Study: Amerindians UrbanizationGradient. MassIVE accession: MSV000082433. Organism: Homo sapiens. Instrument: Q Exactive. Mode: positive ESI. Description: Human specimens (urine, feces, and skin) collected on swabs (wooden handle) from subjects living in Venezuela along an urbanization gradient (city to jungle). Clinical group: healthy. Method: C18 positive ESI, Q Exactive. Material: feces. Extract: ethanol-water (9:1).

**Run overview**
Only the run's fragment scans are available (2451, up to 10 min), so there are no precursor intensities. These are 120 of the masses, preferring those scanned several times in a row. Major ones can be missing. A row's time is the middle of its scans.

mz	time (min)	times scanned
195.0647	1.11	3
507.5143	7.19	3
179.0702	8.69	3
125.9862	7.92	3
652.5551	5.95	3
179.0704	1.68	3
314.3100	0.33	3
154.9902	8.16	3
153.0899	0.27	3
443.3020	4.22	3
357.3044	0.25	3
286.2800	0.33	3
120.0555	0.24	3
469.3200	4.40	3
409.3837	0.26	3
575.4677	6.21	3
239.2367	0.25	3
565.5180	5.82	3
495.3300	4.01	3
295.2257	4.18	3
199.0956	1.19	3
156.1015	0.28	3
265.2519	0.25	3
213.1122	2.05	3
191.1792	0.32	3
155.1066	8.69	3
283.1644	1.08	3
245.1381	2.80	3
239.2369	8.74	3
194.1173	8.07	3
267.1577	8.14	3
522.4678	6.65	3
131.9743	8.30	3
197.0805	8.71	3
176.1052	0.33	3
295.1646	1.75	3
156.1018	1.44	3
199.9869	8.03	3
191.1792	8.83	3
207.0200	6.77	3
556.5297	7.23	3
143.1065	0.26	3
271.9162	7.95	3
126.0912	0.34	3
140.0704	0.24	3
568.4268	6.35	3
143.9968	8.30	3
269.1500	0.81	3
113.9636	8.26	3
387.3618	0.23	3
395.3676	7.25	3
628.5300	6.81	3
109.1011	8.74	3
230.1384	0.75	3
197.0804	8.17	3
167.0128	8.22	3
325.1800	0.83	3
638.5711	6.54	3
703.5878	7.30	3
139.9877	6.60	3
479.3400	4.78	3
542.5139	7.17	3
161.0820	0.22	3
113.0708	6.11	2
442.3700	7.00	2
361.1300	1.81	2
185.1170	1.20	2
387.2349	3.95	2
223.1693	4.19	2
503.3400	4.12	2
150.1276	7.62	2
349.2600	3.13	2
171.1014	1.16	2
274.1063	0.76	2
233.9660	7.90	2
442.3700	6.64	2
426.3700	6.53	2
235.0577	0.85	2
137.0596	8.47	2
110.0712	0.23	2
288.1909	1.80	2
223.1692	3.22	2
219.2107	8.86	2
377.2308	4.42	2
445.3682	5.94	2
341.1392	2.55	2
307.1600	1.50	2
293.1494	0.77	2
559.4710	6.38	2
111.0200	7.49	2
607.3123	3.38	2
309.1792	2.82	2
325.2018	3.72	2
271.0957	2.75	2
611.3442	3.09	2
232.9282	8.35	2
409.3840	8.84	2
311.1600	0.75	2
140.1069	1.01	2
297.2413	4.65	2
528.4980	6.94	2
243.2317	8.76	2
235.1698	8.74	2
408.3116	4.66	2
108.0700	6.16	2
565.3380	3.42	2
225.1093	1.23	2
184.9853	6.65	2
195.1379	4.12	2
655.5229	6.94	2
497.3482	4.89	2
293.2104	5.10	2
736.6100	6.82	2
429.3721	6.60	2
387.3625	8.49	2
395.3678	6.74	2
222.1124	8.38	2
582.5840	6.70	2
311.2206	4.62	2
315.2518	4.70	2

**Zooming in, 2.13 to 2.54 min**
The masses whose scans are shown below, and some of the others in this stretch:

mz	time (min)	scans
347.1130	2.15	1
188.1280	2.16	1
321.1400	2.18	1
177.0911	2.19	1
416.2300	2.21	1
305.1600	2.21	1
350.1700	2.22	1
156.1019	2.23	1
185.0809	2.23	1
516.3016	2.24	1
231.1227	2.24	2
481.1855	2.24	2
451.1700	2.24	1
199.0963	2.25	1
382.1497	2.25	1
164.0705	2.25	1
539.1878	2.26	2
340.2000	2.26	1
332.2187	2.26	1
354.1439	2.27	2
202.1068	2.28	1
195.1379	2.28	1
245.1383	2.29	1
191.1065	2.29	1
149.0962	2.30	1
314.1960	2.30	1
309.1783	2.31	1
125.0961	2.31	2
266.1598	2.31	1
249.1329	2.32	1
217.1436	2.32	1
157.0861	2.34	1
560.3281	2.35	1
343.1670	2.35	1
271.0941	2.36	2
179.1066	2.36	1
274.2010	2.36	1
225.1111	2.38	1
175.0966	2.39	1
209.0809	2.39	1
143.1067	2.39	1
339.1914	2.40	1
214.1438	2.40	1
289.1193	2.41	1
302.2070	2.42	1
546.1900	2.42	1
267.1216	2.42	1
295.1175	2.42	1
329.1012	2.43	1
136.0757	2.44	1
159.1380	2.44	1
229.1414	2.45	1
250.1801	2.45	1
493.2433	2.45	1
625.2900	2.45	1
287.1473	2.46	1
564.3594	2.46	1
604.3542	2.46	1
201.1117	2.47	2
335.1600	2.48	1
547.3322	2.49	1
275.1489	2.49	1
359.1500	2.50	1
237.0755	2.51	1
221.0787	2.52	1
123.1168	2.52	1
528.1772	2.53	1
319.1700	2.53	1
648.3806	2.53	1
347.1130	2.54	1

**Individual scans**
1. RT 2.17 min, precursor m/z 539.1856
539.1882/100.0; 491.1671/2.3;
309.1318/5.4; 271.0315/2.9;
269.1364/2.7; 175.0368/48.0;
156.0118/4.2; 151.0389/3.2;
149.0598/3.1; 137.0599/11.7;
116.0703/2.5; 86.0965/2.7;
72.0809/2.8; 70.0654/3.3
[M+Na]+ of C27H32O10; a weak lead is COc1cc(C(O)C(CO)Oc2ccc(C(O)C(CO)c3ccc(O)c(OC)c3)cc2OC)ccc1O or something close to it. This ion alone may not settle the call. (p = 0.51).
Peak formulas, by exact mass: 137.0599 C8H9O2+; 149.0598 C9H9O2+; 151.0389 C8H7O3+; 175.0368 C8H8NaO3+; 269.1364 C12H22NaO5+; 491.1671 C26H28NaO8+; 539.1882 C27H32NaO10+ (precursor)

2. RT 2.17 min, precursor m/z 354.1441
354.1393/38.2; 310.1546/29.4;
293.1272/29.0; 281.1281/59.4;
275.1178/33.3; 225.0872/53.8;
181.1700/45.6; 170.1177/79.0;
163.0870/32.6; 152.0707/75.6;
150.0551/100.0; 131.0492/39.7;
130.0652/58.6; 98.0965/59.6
Ion C19H20N3O4+, likely [M+H]+ of C19H19N3O4; structure open. (p = 0.88).
Ranked candidates for C19H19N3O4 [M+H]+: Cc1ncc(CO)c(C2NC(C(=O)O)Cc3c2[nH]c2ccccc32)c1O, p=16%; Cc1ncc(CO)c(C=NC(Cc2c[nH]c3ccccc23)C(=O)O)c1O, p=10%; O=C(O)C1=CC(=CC=NC(Cc2c[nH]c3ccccc23)C(=O)O)CCN1, p=4%; other, p=70%
Peak formulas, by exact mass: 98.0965 C6H12N+; 130.0652 C9H8N+; 131.0492 C9H7O+; 150.0551 C8H8NO2+; 152.0707 C8H10NO2+; 163.0870 C9H11N2O+; 225.0872 C10H13N2O4+; 275.1178 C18H15N2O+; 281.1281 C17H17N2O2+; 293.1272 C18H17N2O2+; 310.1546 C18H20N3O2+

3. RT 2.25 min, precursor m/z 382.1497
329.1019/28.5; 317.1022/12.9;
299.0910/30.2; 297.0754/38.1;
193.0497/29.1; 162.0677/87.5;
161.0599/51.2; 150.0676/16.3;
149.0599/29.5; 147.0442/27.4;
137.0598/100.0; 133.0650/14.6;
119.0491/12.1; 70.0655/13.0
[M+NH4]+ of C18H20O8; best candidate, uncertain: guaiacylglycerol-beta-vanillic acid ether, COc1cc(C(O)C(CO)Oc2ccc(C(=O)O)cc2OC)ccc1O. (p = 0.51).
Ranked candidates for C18H20O8 [M+NH4]+: guaiacylglycerol-beta-vanillic acid ether, COc1cc(C(O)C(CO)Oc2ccc(C(=O)O)cc2OC)ccc1O, p=51%; COc1cc(C(=O)O)ccc1Oc1ccc(C(O)C(O)CO)cc1OC, p=7%; other, p=42%
Peak formulas, by exact mass: 119.0491 C8H7O+; 133.0650 C9H9O+; 137.0598 C8H9O2+; 147.0442 C9H7O2+; 149.0599 C9H9O2+; 150.0676 C9H10O2+•; 161.0599 C10H9O2+; 162.0677 C10H10O2+•; 193.0497 C10H9O4+; 297.0754 C17H13O5+; 299.0910 C17H15O5+; 317.1022 C17H17O6+; 329.1019 C18H17O6+

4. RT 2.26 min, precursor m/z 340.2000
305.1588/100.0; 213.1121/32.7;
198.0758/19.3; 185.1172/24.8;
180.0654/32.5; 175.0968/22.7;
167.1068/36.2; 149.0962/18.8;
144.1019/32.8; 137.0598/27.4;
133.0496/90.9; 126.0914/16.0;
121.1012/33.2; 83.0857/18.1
Fragments with one fitting formula: 83.0857 C6H11+. No formula scored well. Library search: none.

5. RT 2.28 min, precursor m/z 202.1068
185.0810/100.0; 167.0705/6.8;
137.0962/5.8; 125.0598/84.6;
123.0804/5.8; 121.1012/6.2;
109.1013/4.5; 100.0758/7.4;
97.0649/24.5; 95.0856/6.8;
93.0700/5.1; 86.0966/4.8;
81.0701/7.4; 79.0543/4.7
Ion formula C9H16NO4+; adduct and structure open. (p = 0.99).
Peak formulas, by exact mass: 79.0543 C6H7+; 81.0701 C6H9+; 93.0700 C7H9+; 95.0856 C7H11+; 97.0649 C6H9O+; 109.1013 C8H13+; 123.0804 C8H11O+; 125.0598 C7H9O2+; 167.0705 C9H11O3+; 185.0810 C9H13O4+

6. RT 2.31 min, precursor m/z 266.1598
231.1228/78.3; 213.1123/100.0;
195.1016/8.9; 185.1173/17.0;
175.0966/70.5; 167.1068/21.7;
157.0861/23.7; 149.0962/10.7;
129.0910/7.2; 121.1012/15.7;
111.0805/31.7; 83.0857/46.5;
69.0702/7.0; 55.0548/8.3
A weak lead: MG 8:1;O2, C11H20O6, [M+NH4]+. (p = 0.79).
Peak formulas, by exact mass: 55.0548 C4H7+; 69.0702 C5H9+; 83.0857 C6H11+; 111.0805 C7H11O+; 129.0910 C7H13O2+; 149.0962 C10H13O+; 157.0861 C8H13O3+; 167.1068 C10H15O2+; 175.0966 C8H15O4+; 185.1173 C10H17O3+; 195.1016 C11H15O3+; 213.1123 C11H17O4+; 231.1228 C11H19O5+

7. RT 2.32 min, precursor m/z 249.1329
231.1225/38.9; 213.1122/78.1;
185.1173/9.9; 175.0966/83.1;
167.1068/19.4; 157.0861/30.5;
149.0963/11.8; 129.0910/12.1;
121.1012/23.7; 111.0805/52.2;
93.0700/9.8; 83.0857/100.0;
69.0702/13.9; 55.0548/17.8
Appears at about the same time as scan 6, and the two masses fit one molecule, C11H20O6, as [M+NH4]+ there and [M+H]+ here. A weak lead: MG 8:1;O2, C11H20O6, [M+H]+. (p = 0.57).
Peak formulas, by exact mass: 55.0548 C4H7+; 69.0702 C5H9+; 83.0857 C6H11+; 93.0700 C7H9+; 111.0805 C7H11O+; 129.0910 C7H13O2+; 149.0963 C10H13O+; 157.0861 C8H13O3+; 167.1068 C10H15O2+; 175.0966 C8H15O4+; 185.1173 C10H17O3+; 213.1122 C11H17O4+; 231.1225 C11H19O5+

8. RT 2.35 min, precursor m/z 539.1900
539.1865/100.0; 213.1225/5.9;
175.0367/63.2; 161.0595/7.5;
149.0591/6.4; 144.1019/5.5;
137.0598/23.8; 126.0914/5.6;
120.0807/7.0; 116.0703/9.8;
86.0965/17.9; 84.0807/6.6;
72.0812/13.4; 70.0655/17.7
Fragments with one fitting formula: 120.0807 C8H10N+, 116.0703 C5H10NO2+, 86.0965 C5H12N+, 84.0807 C5H10N+, 72.0812 C4H10N+, 70.0655 C4H8N+. Commonly read as 86.0965 (leucine or isoleucine immonium), 70.0655 (proline immonium), though other structures fit. No formula scored well. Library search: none.

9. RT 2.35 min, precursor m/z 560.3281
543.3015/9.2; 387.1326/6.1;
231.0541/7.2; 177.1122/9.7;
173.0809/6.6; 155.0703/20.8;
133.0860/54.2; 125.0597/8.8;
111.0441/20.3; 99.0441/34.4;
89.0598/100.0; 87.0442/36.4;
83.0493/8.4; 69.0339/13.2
Ion C24H50NO13+, likely [M+NH4]+ of C24H46O13; structure open. (p = 0.98).
Peak formulas, by exact mass: 69.0339 C4H5O+; 83.0493 C5H7O+; 87.0442 C4H7O2+; 89.0598 C4H9O2+; 99.0441 C5H7O2+; 111.0441 C6H7O2+; 125.0597 C7H9O2+; 155.0703 C8H11O3+; 173.0809 C8H13O4+; 177.1122 C8H17O4+; 543.3015 C24H47O13+

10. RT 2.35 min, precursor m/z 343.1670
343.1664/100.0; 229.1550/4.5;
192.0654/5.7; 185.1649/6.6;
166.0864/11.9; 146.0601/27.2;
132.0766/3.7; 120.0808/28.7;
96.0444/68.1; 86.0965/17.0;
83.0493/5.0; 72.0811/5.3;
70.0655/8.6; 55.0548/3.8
Tentative formulas, best first: C16H27N2O4S+, score 0.52; C19H23N2O4+, score 0.28. If right, neutral C16H26N2O4S, [M+H]+. Assuming C16H27N2O4S+: assigned ions: 229.1550 C11H21N2O3+, 192.0654 C10H10NO3+, 185.1649 C10H21N2O+, 166.0864 C9H12NO2+, 146.0601 C9H8NO+, 120.0808 C8H10N+, 96.0444 C5H6NO+, 86.0965 C5H12N+, 83.0493 C5H7O+, 72.0811 C4H10N+, 70.0655 C4H8N+, 55.0548 C4H7+. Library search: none.

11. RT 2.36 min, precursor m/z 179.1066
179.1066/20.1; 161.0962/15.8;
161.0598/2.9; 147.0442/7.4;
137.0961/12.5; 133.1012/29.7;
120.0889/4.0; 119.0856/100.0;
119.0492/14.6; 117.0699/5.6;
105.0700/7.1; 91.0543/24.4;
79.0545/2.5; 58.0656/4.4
Ion formula C11H15O2+; adduct and structure open. (p = 1.00).
Peak formulas, by exact mass: 91.0543 C7H7+; 105.0700 C8H9+; 117.0699 C9H9+; 119.0492 C8H7O+; 119.0856 C9H11+; 137.0961 C9H13O+; 161.0962 C11H13O+; 179.1066 C11H15O2+ (precursor)

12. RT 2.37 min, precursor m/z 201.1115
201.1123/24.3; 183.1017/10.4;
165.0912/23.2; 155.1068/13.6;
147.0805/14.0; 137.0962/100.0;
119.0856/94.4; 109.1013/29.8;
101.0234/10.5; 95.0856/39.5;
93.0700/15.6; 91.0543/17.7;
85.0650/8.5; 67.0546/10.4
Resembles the [M+H]+ spectrum of Azelaic acid (O=C(O)CCCCCCCC(=O)O, m/z 189.1121); the precursor differs by +C. Likely C10H16O4, observed as [M+H]+. The scaffold is a hypothesis.
Peak formulas, by exact mass: 67.0546 C5H7+; 85.0650 C5H9O+; 91.0543 C7H7+; 93.0700 C7H9+; 95.0856 C7H11+; 109.1013 C8H13+; 119.0856 C9H11+; 137.0962 C9H13O+; 147.0805 C10H11O+; 155.1068 C9H15O2+; 165.0912 C10H13O2+; 183.1017 C10H15O3+; 201.1123 C10H17O4+ (precursor)

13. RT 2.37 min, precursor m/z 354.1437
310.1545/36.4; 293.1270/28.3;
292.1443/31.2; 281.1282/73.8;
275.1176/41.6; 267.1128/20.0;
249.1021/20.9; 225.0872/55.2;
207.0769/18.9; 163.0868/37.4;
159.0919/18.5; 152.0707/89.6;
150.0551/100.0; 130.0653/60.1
Neutral losses: CO2 to 310.1545. Fragments with one fitting formula: 130.0653 C9H8N+. Commonly read as 130.0653 (indole methylene), though other structures fit. Tentative formulas, best first: C19H20N3O4+, score 0.36. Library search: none.

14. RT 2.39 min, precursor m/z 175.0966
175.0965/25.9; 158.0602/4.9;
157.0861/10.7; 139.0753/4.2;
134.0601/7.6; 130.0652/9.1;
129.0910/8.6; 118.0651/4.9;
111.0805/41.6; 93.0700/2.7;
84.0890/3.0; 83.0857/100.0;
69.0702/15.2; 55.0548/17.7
Ion formula C8H15O4+; adduct and structure open. (p = 1.00). Likely class: Fatty Acyls.
Peak formulas, by exact mass: 55.0548 C4H7+; 69.0702 C5H9+; 83.0857 C6H11+; 111.0805 C7H11O+; 129.0910 C7H13O2+; 139.0753 C8H11O2+; 157.0861 C8H13O3+; 175.0965 C8H15O4+ (precursor)

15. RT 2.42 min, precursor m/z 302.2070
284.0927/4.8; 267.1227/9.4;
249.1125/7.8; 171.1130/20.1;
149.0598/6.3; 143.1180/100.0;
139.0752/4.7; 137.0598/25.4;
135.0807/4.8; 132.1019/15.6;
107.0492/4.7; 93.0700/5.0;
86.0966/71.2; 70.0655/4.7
Best ion formula, uncertain: C14H28N3O4+. (p = 0.69).
Peak formulas, by exact mass: 70.0655 C4H8N+; 86.0966 C5H12N+; 93.0700 C7H9+; 107.0492 C7H7O+; 132.1019 C6H14NO2+; 135.0807 C9H11O+; 137.0598 C8H9O2+; 139.0752 C8H11O2+; 143.1180 C7H15N2O+; 149.0598 C9H9O2+; 171.1130 C8H15N2O2+

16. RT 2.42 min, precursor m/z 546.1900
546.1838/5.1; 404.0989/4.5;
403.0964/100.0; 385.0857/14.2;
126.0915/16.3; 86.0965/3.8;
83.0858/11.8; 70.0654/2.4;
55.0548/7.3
Fragments with one fitting formula: 83.0858 C6H11+, 55.0548 C4H7+. No formula scored well. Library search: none.

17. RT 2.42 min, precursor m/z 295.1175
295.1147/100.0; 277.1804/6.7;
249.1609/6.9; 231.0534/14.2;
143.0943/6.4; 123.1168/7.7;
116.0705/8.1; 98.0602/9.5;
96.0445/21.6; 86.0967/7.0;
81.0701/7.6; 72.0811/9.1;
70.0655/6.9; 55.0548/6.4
Fragments with one fitting formula: 123.1168 C9H15+, 116.0705 C5H10NO2+, 86.0967 C5H12N+, 81.0701 C6H9+, 72.0811 C4H10N+, 70.0655 C4H8N+, 55.0548 C4H7+. Commonly read as 86.0967 (leucine or isoleucine immonium), 70.0655 (proline immonium), though other structures fit. No formula scored well. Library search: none.

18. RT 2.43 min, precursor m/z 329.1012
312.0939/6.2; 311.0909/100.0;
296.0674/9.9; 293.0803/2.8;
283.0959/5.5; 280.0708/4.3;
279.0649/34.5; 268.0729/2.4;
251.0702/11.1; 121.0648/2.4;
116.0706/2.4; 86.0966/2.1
Ion C18H17O6+, likely [M+H]+ of C18H16O6; structure open. (p = 0.93).
Peak formulas, by exact mass: 251.0702 C16H11O3+; 279.0649 C17H11O4+; 283.0959 C17H15O4+; 311.0909 C18H15O5+

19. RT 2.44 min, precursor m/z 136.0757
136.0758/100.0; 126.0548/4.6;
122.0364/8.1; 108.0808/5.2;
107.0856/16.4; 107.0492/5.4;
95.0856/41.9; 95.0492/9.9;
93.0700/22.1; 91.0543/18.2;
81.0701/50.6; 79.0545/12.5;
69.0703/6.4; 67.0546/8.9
Ion formula C8H10NO+; adduct and structure open. (p = 1.00).
Peak formulas, by exact mass: 67.0546 C5H7+; 69.0703 C5H9+; 79.0545 C6H7+; 81.0701 C6H9+; 91.0543 C7H7+; 93.0700 C7H9+; 95.0492 C6H7O+; 107.0492 C7H7O+; 108.0808 C7H10N+; 136.0758 C8H10NO+ (precursor)

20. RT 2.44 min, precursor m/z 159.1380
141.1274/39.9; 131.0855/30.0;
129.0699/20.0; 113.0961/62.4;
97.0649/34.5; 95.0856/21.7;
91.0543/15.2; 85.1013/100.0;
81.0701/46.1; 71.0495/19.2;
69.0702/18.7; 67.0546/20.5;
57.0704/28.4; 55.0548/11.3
Ion C9H19O2+, likely [M+H]+ of C9H18O2; structure open. (p = 0.92).
Ranked candidates for C9H18O2 [M+H]+: 1-Hydroxynonan-3-one, CCCCCCC(=O)CCO, p=45%; 3-(Hydroxymethyl)octan-2-one, CCCCCC(CO)C(C)=O, p=5%; 4-ethyl-1-hydroxyheptan-3-one, CCCC(CC)C(=O)CCO, p=3%; other, p=47%
Peak formulas, by exact mass: 55.0548 C4H7+; 57.0704 C4H9+; 67.0546 C5H7+; 69.0702 C5H9+; 71.0495 C4H7O+; 81.0701 C6H9+; 85.1013 C6H13+; 95.0856 C7H11+; 97.0649 C6H9O+; 113.0961 C7H13O+; 141.1274 C9H17O+

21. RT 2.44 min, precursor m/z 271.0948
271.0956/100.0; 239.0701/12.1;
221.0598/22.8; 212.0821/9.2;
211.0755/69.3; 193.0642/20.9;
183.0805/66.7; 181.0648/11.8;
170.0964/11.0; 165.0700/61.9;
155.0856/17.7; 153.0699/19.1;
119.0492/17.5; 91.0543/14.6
[M+H]+ of C16H14O4; a weak lead is COc1cc(C=Cc2ccc(O)c(C=O)c2)ccc1O or something close to it. (p = 0.50).
Ranked candidates for C16H14O4 [M+H]+: COc1cc(C=Cc2ccc(O)c(C=O)c2)ccc1O, p=12%; COc1cc(C=Cc2ccc(O)cc2)cc(C=O)c1O (in silico), p=5%; other, p=83%
Peak formulas, by exact mass: 91.0543 C7H7+; 119.0492 C8H7O+; 153.0699 C12H9+; 155.0856 C12H11+; 165.0700 C13H9+; 181.0648 C13H9O+; 183.0805 C13H11O+; 193.0642 C14H9O+; 211.0755 C14H11O2+; 212.0821 C14H12O2+•; 221.0598 C15H9O2+; 239.0701 C15H11O3+; 271.0956 C16H15O4+ (precursor)

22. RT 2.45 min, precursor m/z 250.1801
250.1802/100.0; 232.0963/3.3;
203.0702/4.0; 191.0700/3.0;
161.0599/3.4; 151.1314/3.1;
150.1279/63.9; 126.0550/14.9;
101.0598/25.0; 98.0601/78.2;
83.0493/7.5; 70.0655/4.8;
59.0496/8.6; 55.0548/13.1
Ion C15H24NO2+, likely [M+H]+ of C15H23NO2; structure open. (p = 0.82).
Peak formulas, by exact mass: 55.0548 C4H7+; 59.0496 C3H7O+; 70.0655 C4H8N+; 83.0493 C5H7O+; 98.0601 C5H8NO+; 101.0598 C5H9O2+; 126.0550 C6H8NO2+; 150.1279 C10H16N+; 250.1802 C15H24NO2+ (precursor)

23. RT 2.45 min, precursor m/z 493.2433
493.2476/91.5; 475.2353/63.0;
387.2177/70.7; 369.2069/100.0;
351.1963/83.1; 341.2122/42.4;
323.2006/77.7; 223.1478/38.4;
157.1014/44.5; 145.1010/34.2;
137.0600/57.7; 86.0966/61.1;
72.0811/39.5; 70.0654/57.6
Neutral losses: H2O to 475.2353. Fragments with one fitting formula: 157.1014 C12H13+, 145.1010 C11H13+, 86.0966 C5H12N+, 72.0811 C4H10N+, 70.0654 C4H8N+. Commonly read as 86.0966 (leucine or isoleucine immonium), 70.0654 (proline immonium), though other structures fit. Tentative formulas, best first: C27H33N4O5+, score 0.18. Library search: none.

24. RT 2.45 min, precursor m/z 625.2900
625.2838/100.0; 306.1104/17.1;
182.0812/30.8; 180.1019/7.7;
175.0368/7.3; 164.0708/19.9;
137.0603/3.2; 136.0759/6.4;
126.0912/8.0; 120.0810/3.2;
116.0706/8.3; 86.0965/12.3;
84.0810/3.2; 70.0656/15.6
Fragments with one fitting formula: 120.0810 C8H10N+, 116.0706 C5H10NO2+, 86.0965 C5H12N+, 84.0810 C5H10N+, 70.0656 C4H8N+. Commonly read as 86.0965 (leucine or isoleucine immonium), 70.0656 (proline immonium), though other structures fit. No formula scored well. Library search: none.

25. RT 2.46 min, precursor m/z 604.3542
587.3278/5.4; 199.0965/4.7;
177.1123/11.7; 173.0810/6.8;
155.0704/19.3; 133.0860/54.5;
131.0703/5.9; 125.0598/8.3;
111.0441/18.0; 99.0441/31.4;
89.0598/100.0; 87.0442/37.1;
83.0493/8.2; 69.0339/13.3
Ion C26H54NO14+, likely [M+NH4]+ of C26H50O14; structure open. (p = 0.97).
Peak formulas, by exact mass: 69.0339 C4H5O+; 83.0493 C5H7O+; 87.0442 C4H7O2+; 89.0598 C4H9O2+; 99.0441 C5H7O2+; 111.0441 C6H7O2+; 125.0598 C7H9O2+; 131.0703 C6H11O3+; 155.0704 C8H11O3+; 173.0810 C8H13O4+; 177.1123 C8H17O4+; 199.0965 C10H15O4+; 587.3278 C26H51O14+

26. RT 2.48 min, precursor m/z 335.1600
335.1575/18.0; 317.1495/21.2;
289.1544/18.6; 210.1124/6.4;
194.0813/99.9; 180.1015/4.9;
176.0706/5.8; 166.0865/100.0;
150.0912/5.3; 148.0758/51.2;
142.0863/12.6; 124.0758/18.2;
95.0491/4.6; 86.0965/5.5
Ion C17H23N2O5+, likely [M+H]+ of C17H22N2O5; structure open. (p = 0.74).
Peak formulas, by exact mass: 86.0965 C5H12N+; 95.0491 C6H7O+; 124.0758 C7H10NO+; 142.0863 C7H12NO2+; 148.0758 C9H10NO+; 150.0912 C9H12NO+; 166.0865 C9H12NO2+; 176.0706 C10H10NO2+; 180.1015 C10H14NO2+; 194.0813 C10H12NO3+; 210.1124 C11H16NO3+; 289.1544 C16H21N2O3+; 317.1495 C17H21N2O4+; 335.1575 C17H23N2O5+ (precursor)

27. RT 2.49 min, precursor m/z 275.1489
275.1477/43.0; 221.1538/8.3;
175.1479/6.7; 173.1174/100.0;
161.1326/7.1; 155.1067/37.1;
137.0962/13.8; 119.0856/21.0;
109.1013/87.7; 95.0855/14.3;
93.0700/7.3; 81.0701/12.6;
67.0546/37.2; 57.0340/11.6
Best ion formula, uncertain: C13H23O6+. (p = 0.88).
Peak formulas, by exact mass: 57.0340 C3H5O+; 67.0546 C5H7+; 81.0701 C6H9+; 93.0700 C7H9+; 95.0855 C7H11+; 109.1013 C8H13+; 119.0856 C9H11+; 137.0962 C9H13O+; 155.1067 C9H15O2+; 161.1326 C12H17+; 173.1174 C9H17O3+; 275.1477 C13H23O6+ (precursor)

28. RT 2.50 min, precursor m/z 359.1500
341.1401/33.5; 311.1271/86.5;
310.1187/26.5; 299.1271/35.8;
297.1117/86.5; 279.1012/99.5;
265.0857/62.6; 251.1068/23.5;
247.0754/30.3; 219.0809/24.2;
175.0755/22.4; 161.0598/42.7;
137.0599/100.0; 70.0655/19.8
Neutral losses: H2O to 341.1401. Fragments with one fitting formula: 70.0655 C4H8N+. Commonly read as 70.0655 (proline immonium), though other structures fit. Tentative formulas, best first: C18H20FN4O3+, score 0.09. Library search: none.

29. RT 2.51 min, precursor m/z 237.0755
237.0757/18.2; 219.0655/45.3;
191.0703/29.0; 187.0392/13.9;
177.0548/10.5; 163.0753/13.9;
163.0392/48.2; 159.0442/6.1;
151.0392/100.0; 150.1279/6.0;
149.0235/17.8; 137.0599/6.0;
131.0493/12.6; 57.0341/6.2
Ion C12H13O5+, likely [M+H]+ of C12H12O5; structure open. (p = 0.78).
Peak formulas, by exact mass: 57.0341 C3H5O+; 131.0493 C9H7O+; 137.0599 C8H9O2+; 149.0235 C8H5O3+; 151.0392 C8H7O3+; 159.0442 C10H7O2+; 163.0392 C9H7O3+; 163.0753 C10H11O2+; 177.0548 C10H9O3+; 187.0392 C11H7O3+; 191.0703 C11H11O3+; 219.0655 C12H11O4+; 237.0757 C12H13O5+ (precursor)

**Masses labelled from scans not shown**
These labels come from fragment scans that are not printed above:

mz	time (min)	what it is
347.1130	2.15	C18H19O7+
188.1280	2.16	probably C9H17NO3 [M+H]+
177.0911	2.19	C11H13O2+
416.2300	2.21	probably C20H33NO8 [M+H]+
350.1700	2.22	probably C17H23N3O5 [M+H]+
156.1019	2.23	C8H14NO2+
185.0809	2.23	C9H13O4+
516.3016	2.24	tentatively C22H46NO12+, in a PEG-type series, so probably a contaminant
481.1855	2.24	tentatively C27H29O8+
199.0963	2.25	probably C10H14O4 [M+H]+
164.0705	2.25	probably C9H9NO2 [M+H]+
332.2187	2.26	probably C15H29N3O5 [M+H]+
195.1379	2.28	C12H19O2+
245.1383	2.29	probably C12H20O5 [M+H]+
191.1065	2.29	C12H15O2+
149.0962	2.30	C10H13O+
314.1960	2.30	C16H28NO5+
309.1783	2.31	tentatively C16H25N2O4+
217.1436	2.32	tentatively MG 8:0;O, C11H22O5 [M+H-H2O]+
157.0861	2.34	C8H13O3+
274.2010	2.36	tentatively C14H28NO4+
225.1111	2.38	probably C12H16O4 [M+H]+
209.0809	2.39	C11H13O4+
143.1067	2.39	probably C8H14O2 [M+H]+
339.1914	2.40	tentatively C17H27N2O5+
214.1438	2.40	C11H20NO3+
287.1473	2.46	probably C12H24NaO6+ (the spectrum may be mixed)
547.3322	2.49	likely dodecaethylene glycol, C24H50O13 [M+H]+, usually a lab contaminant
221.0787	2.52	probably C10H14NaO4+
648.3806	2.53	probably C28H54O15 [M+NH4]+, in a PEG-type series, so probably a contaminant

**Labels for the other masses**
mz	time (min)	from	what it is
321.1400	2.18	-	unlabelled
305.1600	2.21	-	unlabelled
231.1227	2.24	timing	probably [M+H-H2O]+ of the molecule that gives 249.1329 (tentatively MG 8:1;O2)
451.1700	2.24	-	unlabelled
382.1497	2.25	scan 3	tentatively guaiacylglycerol-beta-vanillic acid ether, C18H20O8 [M+NH4]+
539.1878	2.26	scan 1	tentatively COc1cc(C(O)C(CO)Oc2ccc(C(O)C(CO)c3ccc(O)c(OC)c3)cc2OC)ccc1O or an isomer, C27H32O10 [M+Na]+
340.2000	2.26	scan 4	unlabelled
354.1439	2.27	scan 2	probably C19H19N3O4 [M+H]+
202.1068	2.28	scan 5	C9H16NO4+
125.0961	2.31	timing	probably [M+H-H2O]+ of the molecule that gives 143.1067 (C8H14O2)
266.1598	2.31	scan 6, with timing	probably [M+NH4]+ of the molecule that gives 249.1329 (tentatively MG 8:1;O2)
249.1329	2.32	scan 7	tentatively MG 8:1;O2, C11H20O6 [M+H]+
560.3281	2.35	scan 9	probably C24H46O13 [M+NH4]+, in a PEG-type series, so probably a contaminant
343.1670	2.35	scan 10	unlabelled
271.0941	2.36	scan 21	tentatively COc1cc(C=Cc2ccc(O)c(C=O)c2)ccc1O or an isomer, C16H14O4 [M+H]+
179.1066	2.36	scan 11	C11H15O2+
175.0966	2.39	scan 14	C8H15O4+
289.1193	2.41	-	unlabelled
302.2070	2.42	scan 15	tentatively C14H28N3O4+
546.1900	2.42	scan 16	unlabelled
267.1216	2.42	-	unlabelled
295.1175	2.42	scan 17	unlabelled
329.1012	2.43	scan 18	probably C18H16O6 [M+H]+
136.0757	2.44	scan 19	C8H10NO+
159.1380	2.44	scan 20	probably C9H18O2 [M+H]+
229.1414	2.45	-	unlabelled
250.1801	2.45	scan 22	probably C15H23NO2 [M+H]+
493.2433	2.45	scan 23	unlabelled
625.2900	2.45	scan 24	unlabelled
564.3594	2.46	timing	probably [M+NH4]+ of the molecule that gives 547.3322 (likely dodecaethylene glycol), usually a lab contaminant
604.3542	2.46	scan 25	probably C26H50O14 [M+NH4]+, in a PEG-type series, so probably a contaminant
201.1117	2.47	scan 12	probably C10H16O4 [M+H]+
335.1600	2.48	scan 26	probably C17H22N2O5 [M+H]+
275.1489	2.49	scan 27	tentatively C13H23O6+
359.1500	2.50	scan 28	unlabelled
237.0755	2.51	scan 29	probably C12H12O5 [M+H]+
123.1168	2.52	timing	probably [M+H-2H2O]+ of the molecule that gives 159.1380 (C9H18O2)
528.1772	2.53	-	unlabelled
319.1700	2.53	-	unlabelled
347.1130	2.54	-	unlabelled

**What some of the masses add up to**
- At 2.32 min, 3 masses probably come from one molecule, tentatively MG 8:1;O2 (C11H20O6): 249.1329 [M+H]+, 266.1598 [M+NH4]+ and 231.1227 [M+H-H2O]+.
- At 2.39 min, 2 masses probably come from one molecule, C8H14O2: 143.1067 [M+H]+ and 125.0961 [M+H-H2O]+.
- At 2.44 min, 2 masses probably come from one molecule, C9H18O2: 159.1380 [M+H]+ and 123.1168 [M+H-2H2O]+.
- At 2.49 min, 2 masses probably come from one molecule, likely dodecaethylene glycol (C24H50O13), usually a lab contaminant: 547.3322 [M+H]+ and 564.3594 [M+NH4]+.